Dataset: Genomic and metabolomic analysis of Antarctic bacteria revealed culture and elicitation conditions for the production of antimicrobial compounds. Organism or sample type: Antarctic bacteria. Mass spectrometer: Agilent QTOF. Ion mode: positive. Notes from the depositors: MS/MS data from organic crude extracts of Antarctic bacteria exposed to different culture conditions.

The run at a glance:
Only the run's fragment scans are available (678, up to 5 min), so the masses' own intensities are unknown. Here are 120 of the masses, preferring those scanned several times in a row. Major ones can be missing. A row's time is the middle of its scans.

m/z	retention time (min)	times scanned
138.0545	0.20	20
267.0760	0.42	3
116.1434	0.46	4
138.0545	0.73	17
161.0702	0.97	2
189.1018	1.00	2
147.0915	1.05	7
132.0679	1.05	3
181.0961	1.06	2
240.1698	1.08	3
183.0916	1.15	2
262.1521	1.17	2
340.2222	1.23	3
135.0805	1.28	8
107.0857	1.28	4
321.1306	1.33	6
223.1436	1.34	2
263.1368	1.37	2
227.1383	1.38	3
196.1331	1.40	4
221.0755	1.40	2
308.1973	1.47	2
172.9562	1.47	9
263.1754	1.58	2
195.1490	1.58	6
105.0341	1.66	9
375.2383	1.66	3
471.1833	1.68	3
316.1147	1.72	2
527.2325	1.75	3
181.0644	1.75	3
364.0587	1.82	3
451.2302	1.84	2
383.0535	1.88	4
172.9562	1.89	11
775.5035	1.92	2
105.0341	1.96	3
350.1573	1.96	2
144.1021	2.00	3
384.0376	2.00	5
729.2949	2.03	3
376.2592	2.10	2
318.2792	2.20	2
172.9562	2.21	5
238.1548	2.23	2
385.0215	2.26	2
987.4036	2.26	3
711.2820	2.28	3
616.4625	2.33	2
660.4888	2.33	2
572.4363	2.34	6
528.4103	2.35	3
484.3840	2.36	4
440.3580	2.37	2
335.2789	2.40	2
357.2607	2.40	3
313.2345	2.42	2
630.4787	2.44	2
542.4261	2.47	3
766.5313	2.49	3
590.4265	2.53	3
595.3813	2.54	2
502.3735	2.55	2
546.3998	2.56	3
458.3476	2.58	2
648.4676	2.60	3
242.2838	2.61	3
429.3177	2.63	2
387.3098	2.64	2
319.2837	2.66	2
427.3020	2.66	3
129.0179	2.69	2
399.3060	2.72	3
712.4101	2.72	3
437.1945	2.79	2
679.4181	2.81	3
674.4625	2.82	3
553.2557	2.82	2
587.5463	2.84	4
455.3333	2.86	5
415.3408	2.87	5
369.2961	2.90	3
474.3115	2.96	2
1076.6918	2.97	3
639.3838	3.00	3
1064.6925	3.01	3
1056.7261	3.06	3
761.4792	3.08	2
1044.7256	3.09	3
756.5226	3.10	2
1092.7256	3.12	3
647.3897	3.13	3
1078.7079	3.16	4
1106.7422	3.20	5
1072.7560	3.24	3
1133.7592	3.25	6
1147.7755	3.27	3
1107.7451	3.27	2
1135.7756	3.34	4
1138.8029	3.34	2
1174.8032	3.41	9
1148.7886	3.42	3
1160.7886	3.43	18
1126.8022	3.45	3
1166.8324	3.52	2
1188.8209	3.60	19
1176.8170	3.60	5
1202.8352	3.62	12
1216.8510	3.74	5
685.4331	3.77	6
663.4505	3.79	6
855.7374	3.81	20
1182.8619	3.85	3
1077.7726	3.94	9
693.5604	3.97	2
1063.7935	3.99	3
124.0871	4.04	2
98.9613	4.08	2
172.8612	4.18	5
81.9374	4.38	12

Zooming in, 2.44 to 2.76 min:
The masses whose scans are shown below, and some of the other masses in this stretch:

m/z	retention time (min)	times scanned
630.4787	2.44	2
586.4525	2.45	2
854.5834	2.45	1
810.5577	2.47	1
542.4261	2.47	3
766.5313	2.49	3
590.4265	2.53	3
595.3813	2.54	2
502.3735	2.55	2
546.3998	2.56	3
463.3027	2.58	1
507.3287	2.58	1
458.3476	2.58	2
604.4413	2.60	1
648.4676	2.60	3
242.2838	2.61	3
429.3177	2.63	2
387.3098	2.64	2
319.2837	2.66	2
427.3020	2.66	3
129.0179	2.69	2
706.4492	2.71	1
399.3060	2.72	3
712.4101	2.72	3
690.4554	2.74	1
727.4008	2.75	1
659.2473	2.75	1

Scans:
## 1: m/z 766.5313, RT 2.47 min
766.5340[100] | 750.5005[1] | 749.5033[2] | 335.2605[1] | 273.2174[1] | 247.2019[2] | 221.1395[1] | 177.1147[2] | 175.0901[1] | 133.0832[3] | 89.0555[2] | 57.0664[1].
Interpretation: Tentative composition C39H76NO13+.

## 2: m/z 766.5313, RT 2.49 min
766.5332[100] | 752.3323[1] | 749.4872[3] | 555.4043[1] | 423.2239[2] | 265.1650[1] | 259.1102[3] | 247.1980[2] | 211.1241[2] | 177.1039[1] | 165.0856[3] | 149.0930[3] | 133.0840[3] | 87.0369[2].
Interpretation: Tentative composition C39H76NO13+. This scan alone may not settle the call.

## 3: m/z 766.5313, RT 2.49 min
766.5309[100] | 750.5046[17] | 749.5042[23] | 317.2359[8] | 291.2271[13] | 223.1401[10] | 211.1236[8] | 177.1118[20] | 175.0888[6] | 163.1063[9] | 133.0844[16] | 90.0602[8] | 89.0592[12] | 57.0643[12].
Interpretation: Tentative composition C39H76NO13+. This scan alone may not settle the call.
Peak formulas, by exact mass:
  89.0592 C4H9O2+
  133.0844 C6H13O3+
  177.1118 C8H17O4+
  749.5042 C39H73O13+
  750.5046 C38H72NO13+
  766.5309 C39H76NO13+ (precursor)

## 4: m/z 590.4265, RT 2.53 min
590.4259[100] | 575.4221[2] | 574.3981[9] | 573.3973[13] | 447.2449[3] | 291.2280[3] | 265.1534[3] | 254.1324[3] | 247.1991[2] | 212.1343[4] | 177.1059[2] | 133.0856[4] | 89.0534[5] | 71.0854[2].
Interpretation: Composition C31H60NO9+; not identified further. This scan alone may not settle the call.
Peak formulas, by exact mass:
  71.0854 C5H11+
  291.2280 C19H31O2+
  573.3973 C31H57O9+
  574.3981 C30H56NO9+
  590.4259 C31H60NO9+ (precursor)

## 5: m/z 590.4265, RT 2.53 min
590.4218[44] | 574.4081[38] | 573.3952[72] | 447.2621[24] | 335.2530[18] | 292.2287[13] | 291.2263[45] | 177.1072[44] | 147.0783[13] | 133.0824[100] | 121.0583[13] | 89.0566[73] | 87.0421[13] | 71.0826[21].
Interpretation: Tentative composition C31H60NO9+. Much of the strong signal is not assigned to this ion.

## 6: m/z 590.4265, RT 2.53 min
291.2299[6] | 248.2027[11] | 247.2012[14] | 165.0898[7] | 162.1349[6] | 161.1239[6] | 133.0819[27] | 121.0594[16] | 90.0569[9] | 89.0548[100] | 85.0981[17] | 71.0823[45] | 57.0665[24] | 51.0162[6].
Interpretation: Likely formula C31H56O9 ([M+NH4]+, ion C31H60NO9+). Much of the strong signal is not assigned to this ion.

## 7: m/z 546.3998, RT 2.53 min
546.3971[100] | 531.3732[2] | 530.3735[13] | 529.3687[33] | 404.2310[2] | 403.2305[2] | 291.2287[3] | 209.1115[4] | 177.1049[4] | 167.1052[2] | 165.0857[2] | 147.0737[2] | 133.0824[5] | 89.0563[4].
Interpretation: Likely formula C29H52O8 ([M+NH4]+, ion C29H56NO8+). This scan alone may not settle the call.
Ranked candidates for C29H52O8 [M+NH4]+:
  CCCCCCCCCc1ccc(OCCOCCOCCOCCOCCOCCOCCO)cc1: 0.39
  CC(C)CCCCCCc1ccc(OCCOCCOCCOCCOCCOCCOCCO)cc1: 0.05
  other: 0.56
Peak formulas, by exact mass:
  167.1052 C10H15O2+
  291.2287 C19H31O2+
  403.2305 C20H35O8+
  529.3687 C29H53O8+
  546.3971 C29H56NO8+ (precursor)

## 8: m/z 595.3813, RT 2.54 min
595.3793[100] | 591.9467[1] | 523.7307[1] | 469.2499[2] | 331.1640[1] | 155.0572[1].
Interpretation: Appears at about the same time as scan 6, and the two masses fit one molecule, C31H56O9, as [M+NH4]+ there and [M+Na]+ here. So this ion is probably C31H56NaO9+.

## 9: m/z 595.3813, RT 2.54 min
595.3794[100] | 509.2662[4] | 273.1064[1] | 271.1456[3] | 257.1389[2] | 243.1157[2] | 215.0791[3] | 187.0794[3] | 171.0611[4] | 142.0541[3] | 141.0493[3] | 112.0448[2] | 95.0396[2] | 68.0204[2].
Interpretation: Elutes with scan 6, and the two masses fit one molecule, C31H56O9, as [M+NH4]+ there and [M+Na]+ here. The ion is then C31H56NaO9+.

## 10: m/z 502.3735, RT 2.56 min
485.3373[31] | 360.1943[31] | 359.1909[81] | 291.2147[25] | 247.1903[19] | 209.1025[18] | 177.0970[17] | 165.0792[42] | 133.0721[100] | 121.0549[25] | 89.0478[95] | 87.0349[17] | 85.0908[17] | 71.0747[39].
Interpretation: Tentative composition C27H52NO7+. This scan alone may not settle the call.
Peak formulas, by exact mass:
  209.1025 C8H17O6+
  247.1903 C13H27O4+
  291.2147 C15H31O5+

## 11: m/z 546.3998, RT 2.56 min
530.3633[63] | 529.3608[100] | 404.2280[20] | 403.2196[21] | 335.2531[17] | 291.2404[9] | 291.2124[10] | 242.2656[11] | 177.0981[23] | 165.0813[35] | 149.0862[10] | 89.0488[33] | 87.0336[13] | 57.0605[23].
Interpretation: Composition C29H56NO8+; not identified further. This scan alone may not settle the call.

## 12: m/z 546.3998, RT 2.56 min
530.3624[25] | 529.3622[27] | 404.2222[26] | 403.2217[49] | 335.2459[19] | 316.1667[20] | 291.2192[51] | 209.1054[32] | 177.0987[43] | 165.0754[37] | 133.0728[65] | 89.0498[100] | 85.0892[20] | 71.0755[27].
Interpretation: Composition C29H56NO8+; not identified further. This scan alone may not settle the call.

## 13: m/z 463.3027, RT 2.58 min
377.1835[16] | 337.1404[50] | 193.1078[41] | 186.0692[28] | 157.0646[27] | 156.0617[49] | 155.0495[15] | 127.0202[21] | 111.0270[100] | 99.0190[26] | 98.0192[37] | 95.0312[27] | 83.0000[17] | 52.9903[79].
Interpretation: Tentative composition C25H44NaO6+. This scan alone may not settle the call.

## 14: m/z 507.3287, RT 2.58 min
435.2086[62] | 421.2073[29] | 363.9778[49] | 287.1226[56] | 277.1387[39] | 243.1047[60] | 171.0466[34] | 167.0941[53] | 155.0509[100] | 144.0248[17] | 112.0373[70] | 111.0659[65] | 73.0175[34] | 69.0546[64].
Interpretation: Tentative composition C27H48NaO7+. Another ion of the same compound would help confirm this.

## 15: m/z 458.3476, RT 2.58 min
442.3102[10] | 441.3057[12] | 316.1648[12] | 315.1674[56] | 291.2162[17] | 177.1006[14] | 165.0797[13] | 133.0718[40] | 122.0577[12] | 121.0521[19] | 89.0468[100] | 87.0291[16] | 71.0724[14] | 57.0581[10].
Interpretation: Tentative composition C25H48NO6+. Another ion of the same compound would help confirm this.
Peak formulas, by exact mass:
  291.2162 C15H31O5+

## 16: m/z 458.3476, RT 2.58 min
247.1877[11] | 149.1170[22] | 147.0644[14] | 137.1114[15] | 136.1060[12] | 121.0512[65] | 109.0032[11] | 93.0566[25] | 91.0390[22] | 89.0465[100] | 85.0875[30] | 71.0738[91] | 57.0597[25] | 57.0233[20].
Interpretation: Tentative composition C25H48NO6+. Another ion of the same compound would help confirm this.
Peak formulas, by exact mass:
  91.0390 C3H7O3+
  147.0644 C6H11O4+
  149.1170 C7H17O3+
  247.1877 C13H27O4+

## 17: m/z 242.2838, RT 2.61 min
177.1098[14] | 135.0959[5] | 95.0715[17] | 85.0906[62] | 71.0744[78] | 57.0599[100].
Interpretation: Composition C16H36N+; not identified further. This scan alone may not settle the call.

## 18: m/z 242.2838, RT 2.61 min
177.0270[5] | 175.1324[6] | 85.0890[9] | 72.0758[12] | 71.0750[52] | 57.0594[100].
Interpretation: Composition C16H36N+; not identified further. This scan alone may not settle the call. Much of the strong signal is not assigned to this ion.

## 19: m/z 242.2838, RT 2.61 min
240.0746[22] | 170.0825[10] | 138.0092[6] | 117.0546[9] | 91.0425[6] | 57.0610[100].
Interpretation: Tentative composition C16H36N+. Much of the strong signal is not assigned to this ion.

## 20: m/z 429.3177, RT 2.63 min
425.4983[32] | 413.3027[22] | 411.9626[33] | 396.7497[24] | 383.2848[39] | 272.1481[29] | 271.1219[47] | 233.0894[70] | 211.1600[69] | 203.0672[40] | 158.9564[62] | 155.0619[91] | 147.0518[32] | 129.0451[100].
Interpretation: Tentative composition C22H46NaO6+. Another ion of the same compound would help confirm this.

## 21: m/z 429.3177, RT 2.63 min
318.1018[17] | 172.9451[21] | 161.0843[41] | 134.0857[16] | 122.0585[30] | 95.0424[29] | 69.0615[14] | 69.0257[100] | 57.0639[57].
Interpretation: Tentative composition C22H46NaO6+. Another ion of the same compound would help confirm this. Much of the strong signal is not assigned to this ion.

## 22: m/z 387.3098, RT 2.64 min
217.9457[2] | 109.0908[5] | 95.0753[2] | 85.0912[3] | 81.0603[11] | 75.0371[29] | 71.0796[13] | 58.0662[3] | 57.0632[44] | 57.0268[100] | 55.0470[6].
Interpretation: Composition C22H43O5+; not identified further. This scan alone may not settle the call. Much of the strong signal is not assigned to this ion.

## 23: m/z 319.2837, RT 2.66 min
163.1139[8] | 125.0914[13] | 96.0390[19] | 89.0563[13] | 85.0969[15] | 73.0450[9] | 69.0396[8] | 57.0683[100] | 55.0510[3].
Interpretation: Tentatively Triethylene Glycol Monododecyl Ether, CCCCCCCCCCCCOCCOCCOCCO or a related isomer (C18H38O4, [M+H]+).
Peak formulas, by exact mass:
  57.0683 C4H9+

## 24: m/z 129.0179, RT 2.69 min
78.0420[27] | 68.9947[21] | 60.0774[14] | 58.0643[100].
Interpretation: Composition C5H5O4+; not identified further. This scan alone may not settle the call. Much of the strong signal is not assigned to this ion.

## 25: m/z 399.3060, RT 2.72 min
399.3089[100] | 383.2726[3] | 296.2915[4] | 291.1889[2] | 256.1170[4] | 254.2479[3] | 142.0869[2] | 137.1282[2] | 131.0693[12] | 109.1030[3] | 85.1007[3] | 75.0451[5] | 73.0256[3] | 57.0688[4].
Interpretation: Tentative composition C23H43O5+. The call may need more than this one scan.

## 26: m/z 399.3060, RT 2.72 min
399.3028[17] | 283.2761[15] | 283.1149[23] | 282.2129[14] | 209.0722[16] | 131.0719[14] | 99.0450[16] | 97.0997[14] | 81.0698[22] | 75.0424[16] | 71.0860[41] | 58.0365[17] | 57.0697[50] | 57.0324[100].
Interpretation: Low-mass fragments fit 99.0450 C5H7O2+, 97.0997 C7H13+, 81.0698 C6H9+, 75.0424 C3H7O2+, 71.0860 C5H11+, 57.0697 C4H9+, 57.0324 C3H5O+.

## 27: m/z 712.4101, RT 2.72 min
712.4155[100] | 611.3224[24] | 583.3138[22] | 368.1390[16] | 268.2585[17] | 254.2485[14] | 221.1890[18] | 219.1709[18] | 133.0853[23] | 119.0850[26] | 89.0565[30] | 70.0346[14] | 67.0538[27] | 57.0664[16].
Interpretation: No confident match or formula.

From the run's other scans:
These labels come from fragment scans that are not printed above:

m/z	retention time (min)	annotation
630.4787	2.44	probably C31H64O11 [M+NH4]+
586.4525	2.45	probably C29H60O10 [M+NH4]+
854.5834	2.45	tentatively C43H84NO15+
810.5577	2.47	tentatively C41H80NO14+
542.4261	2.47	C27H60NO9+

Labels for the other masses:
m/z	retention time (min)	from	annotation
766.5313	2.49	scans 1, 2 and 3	tentatively C39H76NO13+
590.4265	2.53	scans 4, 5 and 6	probably C31H56O9 [M+NH4]+ (the spectrum may be mixed)
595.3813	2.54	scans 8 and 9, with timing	probably [M+Na]+ of the molecule that gives 590.4265 (C31H56O9)
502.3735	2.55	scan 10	tentatively C27H52NO7+
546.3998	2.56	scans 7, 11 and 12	probably C29H52O8 [M+NH4]+
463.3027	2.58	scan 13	tentatively C25H44NaO6+
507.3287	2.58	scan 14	tentatively C27H48NaO7+
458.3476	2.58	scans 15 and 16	tentatively C25H48NO6+
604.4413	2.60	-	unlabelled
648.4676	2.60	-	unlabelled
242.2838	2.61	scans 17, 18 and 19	probably C16H36N+
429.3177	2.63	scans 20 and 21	tentatively C22H46NaO6+
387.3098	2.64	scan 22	probably C22H43O5+ (the spectrum may be mixed)
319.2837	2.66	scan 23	tentatively Triethylene Glycol Monododecyl Ether or an isomer, C18H38O4 [M+H]+, usually a lab contaminant
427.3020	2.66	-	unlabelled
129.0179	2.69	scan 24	probably C5H5O4+ (the spectrum may be mixed)
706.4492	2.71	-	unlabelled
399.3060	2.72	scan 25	tentatively C23H43O5+
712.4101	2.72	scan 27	unlabelled
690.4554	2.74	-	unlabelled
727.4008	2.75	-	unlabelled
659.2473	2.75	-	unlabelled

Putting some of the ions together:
- At 2.53 min, 2 masses probably come from one molecule, C31H56O9: 590.4265 [M+NH4]+ and 595.3813 [M+Na]+.